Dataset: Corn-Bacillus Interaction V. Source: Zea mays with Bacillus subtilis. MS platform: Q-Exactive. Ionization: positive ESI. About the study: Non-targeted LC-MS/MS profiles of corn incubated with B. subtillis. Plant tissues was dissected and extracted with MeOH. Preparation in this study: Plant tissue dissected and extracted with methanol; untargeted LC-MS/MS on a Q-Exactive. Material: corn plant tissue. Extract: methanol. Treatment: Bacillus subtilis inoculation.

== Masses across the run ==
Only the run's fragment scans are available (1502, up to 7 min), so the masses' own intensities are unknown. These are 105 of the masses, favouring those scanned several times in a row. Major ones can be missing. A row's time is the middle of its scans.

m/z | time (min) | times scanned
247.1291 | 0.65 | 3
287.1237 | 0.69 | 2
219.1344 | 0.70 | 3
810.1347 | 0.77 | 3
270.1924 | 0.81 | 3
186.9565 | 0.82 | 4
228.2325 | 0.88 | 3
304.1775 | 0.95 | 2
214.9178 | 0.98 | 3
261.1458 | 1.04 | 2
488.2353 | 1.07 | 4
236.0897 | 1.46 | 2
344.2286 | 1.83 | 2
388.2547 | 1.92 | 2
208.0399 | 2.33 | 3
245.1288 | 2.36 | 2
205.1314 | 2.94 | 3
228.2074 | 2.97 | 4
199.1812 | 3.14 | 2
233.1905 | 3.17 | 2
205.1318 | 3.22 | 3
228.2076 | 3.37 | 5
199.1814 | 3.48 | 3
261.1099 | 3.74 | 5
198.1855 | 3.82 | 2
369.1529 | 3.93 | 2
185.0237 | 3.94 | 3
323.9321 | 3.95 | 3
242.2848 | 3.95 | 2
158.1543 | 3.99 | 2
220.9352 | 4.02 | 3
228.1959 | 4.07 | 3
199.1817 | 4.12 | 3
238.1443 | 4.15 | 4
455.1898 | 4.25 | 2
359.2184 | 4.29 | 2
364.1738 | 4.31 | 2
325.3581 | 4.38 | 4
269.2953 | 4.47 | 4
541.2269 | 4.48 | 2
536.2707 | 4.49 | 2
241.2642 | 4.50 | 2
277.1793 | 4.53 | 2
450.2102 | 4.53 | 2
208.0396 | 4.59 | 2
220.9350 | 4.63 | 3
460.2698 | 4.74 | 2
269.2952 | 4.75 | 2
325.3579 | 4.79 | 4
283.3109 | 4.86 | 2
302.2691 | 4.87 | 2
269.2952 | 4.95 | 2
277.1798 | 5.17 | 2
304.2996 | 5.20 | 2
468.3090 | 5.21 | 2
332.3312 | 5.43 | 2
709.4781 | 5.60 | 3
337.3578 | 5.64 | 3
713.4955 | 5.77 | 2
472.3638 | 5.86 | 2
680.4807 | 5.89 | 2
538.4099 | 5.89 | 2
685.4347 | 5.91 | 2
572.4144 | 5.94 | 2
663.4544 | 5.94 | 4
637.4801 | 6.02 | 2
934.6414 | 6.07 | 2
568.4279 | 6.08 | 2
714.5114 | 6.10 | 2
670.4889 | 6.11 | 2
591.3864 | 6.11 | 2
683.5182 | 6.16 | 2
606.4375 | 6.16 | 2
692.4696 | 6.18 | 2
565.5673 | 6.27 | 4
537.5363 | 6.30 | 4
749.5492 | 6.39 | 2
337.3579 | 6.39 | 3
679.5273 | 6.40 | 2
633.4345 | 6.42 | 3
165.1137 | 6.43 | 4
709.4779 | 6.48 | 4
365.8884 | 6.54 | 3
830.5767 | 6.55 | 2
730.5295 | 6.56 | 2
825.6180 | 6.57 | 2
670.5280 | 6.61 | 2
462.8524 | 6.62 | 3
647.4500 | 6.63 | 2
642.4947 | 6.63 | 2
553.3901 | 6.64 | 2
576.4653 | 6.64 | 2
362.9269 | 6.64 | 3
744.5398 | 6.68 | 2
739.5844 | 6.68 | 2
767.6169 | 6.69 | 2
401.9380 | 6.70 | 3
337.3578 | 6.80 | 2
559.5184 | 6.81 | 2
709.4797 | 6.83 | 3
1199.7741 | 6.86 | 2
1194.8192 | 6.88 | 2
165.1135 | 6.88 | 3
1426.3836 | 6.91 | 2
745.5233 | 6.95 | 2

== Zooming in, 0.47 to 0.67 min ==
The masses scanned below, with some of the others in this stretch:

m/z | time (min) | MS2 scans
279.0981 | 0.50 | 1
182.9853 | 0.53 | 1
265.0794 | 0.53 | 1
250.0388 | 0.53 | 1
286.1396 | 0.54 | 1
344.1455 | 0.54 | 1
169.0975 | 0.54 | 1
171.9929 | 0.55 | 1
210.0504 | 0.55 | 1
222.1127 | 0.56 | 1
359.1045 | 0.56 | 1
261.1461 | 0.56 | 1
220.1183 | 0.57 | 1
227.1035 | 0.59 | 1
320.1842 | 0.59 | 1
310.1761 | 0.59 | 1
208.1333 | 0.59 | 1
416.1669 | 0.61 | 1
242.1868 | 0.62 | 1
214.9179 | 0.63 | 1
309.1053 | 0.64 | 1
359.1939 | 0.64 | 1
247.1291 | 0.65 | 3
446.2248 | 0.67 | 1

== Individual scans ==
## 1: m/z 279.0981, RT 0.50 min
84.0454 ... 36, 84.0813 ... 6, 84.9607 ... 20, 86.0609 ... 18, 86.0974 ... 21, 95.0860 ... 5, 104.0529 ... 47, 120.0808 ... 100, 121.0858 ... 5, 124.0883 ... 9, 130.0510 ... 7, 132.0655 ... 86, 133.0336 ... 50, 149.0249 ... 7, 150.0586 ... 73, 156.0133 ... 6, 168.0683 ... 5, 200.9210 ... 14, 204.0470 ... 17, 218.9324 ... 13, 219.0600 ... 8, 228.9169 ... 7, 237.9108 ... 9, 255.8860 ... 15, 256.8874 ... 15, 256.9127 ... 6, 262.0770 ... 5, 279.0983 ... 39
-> Low-mass fragments fit 132.0655 C5H10NO3+, 120.0808 C8H10N+, 95.0860 C7H11+, 84.0813 C5H10N+. Commonly read as 120.0808 (phenylalanine immonium), though other structures fit.

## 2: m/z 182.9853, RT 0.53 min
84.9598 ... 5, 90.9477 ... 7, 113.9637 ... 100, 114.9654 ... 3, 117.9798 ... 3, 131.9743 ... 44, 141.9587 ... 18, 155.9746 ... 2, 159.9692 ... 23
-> Reads as inorganic or metal-containing ion.

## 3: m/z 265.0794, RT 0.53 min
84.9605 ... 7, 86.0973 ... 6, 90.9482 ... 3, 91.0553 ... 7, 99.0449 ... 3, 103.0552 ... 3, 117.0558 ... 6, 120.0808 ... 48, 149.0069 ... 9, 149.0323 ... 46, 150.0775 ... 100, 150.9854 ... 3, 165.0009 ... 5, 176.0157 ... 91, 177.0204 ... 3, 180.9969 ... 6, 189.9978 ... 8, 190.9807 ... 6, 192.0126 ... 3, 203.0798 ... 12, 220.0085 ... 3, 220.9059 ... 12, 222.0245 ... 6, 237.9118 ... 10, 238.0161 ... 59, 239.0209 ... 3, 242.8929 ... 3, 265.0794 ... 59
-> The ion is C10H14N2NaO5+.

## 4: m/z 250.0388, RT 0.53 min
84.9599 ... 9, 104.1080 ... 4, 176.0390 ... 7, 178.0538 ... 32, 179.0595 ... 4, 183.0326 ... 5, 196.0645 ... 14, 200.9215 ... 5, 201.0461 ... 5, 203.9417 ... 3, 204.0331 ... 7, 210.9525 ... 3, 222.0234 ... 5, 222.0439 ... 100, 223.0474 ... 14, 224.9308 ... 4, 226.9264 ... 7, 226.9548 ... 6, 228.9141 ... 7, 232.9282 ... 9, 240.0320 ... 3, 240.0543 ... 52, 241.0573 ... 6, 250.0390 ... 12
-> Reads as calcium adduct ion (CaC10H12NO4+).

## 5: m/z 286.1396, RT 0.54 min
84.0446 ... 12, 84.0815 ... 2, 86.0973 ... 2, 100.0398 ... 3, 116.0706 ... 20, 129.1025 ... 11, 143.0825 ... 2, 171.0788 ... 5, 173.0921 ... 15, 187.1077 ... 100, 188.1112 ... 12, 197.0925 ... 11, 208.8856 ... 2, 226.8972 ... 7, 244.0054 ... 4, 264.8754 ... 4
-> Likely formula C12H19N3O5 ([M+H]+, ion C12H20N3O5+).
Peak formulas, by exact mass: 197.0925 C9H13N2O3+ loss of C3H7NO2; 187.1077 C8H15N2O3+ loss of C4H5NO2; 173.0921 C7H13N2O3+; 129.1025 C6H13N2O+; 116.0706 C5H10NO2+; 84.0446 C4H6NO+

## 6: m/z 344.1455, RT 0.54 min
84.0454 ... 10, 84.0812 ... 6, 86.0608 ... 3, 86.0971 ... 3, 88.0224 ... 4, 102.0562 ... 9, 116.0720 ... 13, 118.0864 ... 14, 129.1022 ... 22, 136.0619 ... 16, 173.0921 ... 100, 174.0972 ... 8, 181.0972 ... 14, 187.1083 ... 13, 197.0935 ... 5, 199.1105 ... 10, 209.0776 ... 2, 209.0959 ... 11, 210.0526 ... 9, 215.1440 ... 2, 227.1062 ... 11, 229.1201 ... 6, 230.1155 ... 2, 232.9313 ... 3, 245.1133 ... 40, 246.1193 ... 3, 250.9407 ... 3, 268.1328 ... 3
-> Low-mass fragments fit 173.0921 C7H13N2O3+, 136.0619 C5H6N5+, 129.1022 C6H13N2O+, 118.0864 C5H12NO2+, 84.0812 C5H10N+. Commonly read as 136.0619 (protonated adenine), though other structures fit. Formula candidates: C14H22N3O7+, score 0.21.

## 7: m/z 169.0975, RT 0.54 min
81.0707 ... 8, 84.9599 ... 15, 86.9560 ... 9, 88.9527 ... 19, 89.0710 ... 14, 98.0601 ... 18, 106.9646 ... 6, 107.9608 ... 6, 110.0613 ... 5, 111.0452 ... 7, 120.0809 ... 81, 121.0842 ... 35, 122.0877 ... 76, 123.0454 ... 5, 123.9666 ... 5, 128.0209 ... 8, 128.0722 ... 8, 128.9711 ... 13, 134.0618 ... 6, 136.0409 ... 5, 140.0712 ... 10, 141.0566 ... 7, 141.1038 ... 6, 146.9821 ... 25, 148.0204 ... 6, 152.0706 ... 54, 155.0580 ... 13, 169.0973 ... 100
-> The ion is C8H13N2O2+.

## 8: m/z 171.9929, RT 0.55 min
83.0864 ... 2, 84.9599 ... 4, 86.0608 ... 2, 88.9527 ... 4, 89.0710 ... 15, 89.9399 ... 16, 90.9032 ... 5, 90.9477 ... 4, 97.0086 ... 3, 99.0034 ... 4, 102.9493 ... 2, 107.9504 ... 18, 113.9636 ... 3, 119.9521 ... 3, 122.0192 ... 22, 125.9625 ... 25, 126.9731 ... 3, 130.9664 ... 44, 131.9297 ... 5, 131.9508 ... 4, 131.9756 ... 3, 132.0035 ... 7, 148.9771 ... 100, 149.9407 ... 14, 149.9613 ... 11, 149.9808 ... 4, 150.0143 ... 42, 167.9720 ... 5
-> Reads as inorganic or metal-containing ion.

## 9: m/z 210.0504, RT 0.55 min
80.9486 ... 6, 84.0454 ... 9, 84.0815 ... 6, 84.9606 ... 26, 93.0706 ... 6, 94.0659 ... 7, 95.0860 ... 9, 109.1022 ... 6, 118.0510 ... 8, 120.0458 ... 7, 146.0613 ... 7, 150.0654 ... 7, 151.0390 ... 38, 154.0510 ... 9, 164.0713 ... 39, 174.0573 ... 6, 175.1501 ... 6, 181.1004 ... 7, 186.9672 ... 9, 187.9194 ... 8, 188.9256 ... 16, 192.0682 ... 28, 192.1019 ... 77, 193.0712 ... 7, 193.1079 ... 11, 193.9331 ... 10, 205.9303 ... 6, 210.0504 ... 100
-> Unknown.

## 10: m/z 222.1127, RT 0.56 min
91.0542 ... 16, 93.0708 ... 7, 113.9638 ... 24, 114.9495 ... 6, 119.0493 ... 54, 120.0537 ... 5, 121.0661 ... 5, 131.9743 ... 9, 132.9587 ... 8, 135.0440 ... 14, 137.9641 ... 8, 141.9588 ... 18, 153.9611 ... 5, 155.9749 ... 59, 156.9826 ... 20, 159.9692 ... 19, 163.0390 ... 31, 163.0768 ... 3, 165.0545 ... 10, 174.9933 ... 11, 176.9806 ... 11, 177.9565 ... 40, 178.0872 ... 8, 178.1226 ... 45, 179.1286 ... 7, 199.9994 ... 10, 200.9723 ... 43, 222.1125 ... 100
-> The ion is C12H16NO3+.

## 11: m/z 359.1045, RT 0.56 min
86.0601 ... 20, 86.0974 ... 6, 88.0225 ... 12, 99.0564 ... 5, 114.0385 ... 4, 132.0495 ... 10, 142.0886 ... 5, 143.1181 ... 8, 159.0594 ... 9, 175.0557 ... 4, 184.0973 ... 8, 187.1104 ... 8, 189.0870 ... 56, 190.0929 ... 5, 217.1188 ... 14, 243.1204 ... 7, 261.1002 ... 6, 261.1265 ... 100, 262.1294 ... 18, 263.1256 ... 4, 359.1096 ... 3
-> Likely formula C11H23N2O7PS ([M+H]+, ion C11H24N2O7PS+). Likely class: Organic phosphoric acids and derivatives.
Ranked candidates for C11H23N2O7PS [M+H]+: 0.47 Phosphopantetheine, CC(C)(COP(=O)(O)O)C(O)C(=O)NCCC(=O)NCCS; 0.05 4'-Phosphopantetheine, CC(C)(COO[PH](=O)O)C(O)C(=O)NCCC(=O)NCCS; 0.48 something else
Peak formulas, by exact mass: 261.1265 C11H21N2O3S+ loss of H3PO4; 261.1002 C10H18N2O4P+; 217.1188 C9H17N2O4+; 184.0973 C9H14NO3+; 159.0594 C6H11N2OS+; 143.1181 C7H15N2O+; 88.0225 C3H6NS+; 86.0974 C5H12N+; 86.0601 C4H8NO+

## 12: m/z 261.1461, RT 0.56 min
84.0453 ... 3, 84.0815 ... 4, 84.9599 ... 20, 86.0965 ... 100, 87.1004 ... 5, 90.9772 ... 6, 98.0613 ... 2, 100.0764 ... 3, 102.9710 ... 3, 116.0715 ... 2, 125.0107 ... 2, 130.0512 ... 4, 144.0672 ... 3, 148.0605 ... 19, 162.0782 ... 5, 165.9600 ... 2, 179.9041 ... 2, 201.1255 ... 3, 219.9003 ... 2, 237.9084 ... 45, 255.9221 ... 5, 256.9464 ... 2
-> Ion formula probably C11H21N2O5+. A better scan would help confirm this.
Peak formulas, by exact mass: 148.0605 C5H10NO4+; 86.0965 C5H12N+

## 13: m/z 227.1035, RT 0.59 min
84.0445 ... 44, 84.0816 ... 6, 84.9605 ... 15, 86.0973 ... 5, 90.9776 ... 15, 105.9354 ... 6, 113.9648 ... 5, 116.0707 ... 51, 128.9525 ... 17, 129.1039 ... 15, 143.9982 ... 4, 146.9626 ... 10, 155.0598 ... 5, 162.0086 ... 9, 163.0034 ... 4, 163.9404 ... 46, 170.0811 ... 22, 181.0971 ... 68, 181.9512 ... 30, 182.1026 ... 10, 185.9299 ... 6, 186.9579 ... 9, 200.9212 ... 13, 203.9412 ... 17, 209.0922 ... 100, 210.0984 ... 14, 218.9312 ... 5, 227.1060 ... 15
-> [M+H]+ of C10H14N2O4; a weak lead is PyroGlu-Pro, O=C1CCC(C(=O)N2CCCC2C(=O)O)N1 or something close to it. Likely class: Carboxylic acids and derivatives. A better scan would help confirm this.
Ranked candidates for C10H14N2O4 [M+H]+: 0.18 PyroGlu-Pro, O=C1CCC(C(=O)N2CCCC2C(=O)O)N1; 0.05 CC1=NC(C(=O)N2CCCC2C(=O)O)CO1; 0.77 something else
Peak formulas, by exact mass: 209.0922 C10H13N2O3+ loss of H2O; 181.0971 C9H13N2O2+ loss of CH2O2; 170.0811 C8H12NO3+ loss of C2H3NO; 155.0598 C10H7N2+; 116.0707 C5H10NO2+; 86.0973 C5H12N+; 84.0816 C5H10N+; 84.0445 C4H6NO+

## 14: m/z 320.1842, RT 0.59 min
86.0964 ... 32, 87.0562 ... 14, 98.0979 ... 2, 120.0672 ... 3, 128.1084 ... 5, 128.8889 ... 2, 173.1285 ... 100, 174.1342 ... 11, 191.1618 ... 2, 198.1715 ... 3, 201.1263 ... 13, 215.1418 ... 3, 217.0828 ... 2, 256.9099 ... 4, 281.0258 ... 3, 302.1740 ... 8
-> Low-mass fragments fit 173.1285 C8H17N2O2+, 86.0964 C5H12N+. Commonly read as 86.0964 (leucine or isoleucine immonium), though other structures fit. Formula candidates: C14H22N7O2+, score 0.13.

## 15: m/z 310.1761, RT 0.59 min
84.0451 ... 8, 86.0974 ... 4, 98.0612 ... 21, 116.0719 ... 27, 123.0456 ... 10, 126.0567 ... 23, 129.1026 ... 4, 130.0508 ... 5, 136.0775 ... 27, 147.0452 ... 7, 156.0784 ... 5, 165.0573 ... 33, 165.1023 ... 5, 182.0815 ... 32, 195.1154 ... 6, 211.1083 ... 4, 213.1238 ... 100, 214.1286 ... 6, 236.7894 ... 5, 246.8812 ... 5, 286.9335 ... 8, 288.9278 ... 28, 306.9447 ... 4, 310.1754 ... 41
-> Low-mass fragments fit 84.0451 C4H6NO+. Formula candidates: C15H24N3O4+, score 0.12.

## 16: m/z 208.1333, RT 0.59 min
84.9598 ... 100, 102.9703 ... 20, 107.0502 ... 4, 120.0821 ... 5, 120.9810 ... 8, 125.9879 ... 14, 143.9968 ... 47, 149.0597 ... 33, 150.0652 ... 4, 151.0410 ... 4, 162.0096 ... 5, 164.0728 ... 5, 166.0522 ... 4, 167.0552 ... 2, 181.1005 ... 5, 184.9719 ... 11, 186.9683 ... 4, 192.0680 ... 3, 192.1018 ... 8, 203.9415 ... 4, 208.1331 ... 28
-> Ion formula probably C12H18NO2+. Some main peaks are unassigned, so the spectrum may be mixed.

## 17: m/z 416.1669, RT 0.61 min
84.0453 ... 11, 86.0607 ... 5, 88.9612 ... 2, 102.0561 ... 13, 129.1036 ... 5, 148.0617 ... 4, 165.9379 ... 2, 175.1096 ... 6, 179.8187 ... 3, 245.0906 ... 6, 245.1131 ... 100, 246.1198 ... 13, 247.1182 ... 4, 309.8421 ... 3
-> Ion formula probably C17H26N3O9+.
Peak formulas, by exact mass: 245.1131 C10H17N2O5+; 86.0607 C4H8NO+; 84.0453 C4H6NO+

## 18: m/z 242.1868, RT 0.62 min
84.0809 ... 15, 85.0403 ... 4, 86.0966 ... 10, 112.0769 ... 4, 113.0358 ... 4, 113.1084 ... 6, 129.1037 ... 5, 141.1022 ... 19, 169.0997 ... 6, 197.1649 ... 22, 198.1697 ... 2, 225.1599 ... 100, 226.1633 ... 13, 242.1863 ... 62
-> Likely formula C12H23N3O2 ([M+H]+, ion C12H24N3O2+).
Ranked candidates for C12H23N3O2 [M+H]+: 0.40 3-(4-aminobutyl)-6-(2-methylpropyl)piperazine-2,5-dione, CC(C)CC1NC(=O)C(CCCCN)NC1=O; 0.10 3-(4-aminobutyl)-6-[(2S)-butan-2-yl]piperazine-2,5-dione, CCC(C)C1NC(=O)C(CCCCN)NC1=O (in silico); 0.50 something else
Peak formulas, by exact mass: 242.1863 C12H24N3O2+ (precursor); 225.1599 C12H21N2O2+ loss of NH3; 197.1649 C11H21N2O+ loss of CH3NO; 141.1022 C7H13N2O+; 86.0966 C5H12N+; 84.0809 C5H10N+

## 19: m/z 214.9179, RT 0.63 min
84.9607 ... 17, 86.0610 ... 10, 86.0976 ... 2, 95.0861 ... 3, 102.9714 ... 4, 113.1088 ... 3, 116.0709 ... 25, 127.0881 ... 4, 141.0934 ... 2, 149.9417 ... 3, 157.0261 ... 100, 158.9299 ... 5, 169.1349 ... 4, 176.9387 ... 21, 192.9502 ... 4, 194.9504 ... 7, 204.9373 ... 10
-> Reads as inorganic or metal-containing ion. A better scan would help confirm this.

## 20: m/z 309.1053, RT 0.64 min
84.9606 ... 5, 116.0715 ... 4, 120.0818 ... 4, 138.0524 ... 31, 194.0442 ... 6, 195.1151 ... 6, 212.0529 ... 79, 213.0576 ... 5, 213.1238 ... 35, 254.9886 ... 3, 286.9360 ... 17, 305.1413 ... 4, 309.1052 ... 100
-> Likely formula C12H18N2O6 ([M+Na]+, ion C12H18N2NaO6+). Likely class: Carboxylic acids and derivatives.
Ranked candidates for C12H18N2O6 [M+Na]+: 0.21 CC(=O)NC(CCC(=O)O)C(=O)N1CCCC1C(=O)O (in silico); 0.79 something else
Peak formulas, by exact mass: 309.1052 C12H18N2NaO6+ (precursor); 213.1238 C10H17N2O3+ loss of C2HNaO3; 212.0529 C7H11NNaO5+ loss of C5H7NO; 194.0442 C9H8NO4+; 138.0524 C5H9NNaO2+; 120.0818 C8H10N+; 116.0715 C5H10NO2+

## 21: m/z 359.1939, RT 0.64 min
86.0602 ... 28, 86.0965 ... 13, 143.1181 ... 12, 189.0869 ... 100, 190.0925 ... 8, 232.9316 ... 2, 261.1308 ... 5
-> Likely formula C15H26N4O6 ([M+H]+, ion C15H27N4O6+). Likely class: Carboxylic acids and derivatives.
Ranked candidates for C15H26N4O6 [M+H]+: 0.10 CC(C)CC(NC(=O)CN)C(=O)N1CC(O)CC1C(=O)NCC(=O)O (in silico); 0.04 CCC(C)C(NC(=O)CN)C(=O)N1CC(O)CC1C(=O)NCC(=O)O (in silico); 0.86 something else
Peak formulas, by exact mass: 189.0869 C7H13N2O4+; 143.1181 C7H15N2O+; 86.0965 C5H12N+; 86.0602 C4H8NO+

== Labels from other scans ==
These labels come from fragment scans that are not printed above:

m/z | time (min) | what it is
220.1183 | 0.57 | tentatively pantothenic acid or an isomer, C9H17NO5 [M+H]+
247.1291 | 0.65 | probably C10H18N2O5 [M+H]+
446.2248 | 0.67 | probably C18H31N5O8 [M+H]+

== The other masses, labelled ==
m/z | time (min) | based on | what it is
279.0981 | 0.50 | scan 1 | unlabelled
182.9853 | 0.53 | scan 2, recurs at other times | probably an inorganic or metal-containing ion (perhaps background, or a peak's tail)
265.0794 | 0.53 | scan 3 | probably C10H14N2NaO5+
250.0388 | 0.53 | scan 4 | probably a calcium adduct ion
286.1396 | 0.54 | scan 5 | probably C12H19N3O5 [M+H]+
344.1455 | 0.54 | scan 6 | unlabelled
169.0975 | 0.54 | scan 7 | probably C8H13N2O2+
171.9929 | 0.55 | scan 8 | probably an inorganic or metal-containing ion
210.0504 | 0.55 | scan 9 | unlabelled
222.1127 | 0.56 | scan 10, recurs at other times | probably C12H16NO3+ (perhaps background, or a peak's tail)
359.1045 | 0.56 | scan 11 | probably C11H23N2O7PS [M+H]+
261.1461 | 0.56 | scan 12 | tentatively C11H21N2O5+
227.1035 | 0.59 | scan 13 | tentatively PyroGlu-Pro or an isomer, C10H14N2O4 [M+H]+
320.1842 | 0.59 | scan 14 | unlabelled
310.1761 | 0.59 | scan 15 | unlabelled
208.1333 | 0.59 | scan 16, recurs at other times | tentatively C12H18NO2+ (the spectrum may be mixed) (perhaps background, or a peak's tail)
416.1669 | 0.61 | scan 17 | tentatively C17H26N3O9+
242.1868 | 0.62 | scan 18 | probably C12H23N3O2 [M+H]+
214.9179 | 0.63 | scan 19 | probably an inorganic or metal-containing ion
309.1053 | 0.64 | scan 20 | probably C12H18N2O6 [M+Na]+
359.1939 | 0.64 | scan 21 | probably C15H26N4O6 [M+H]+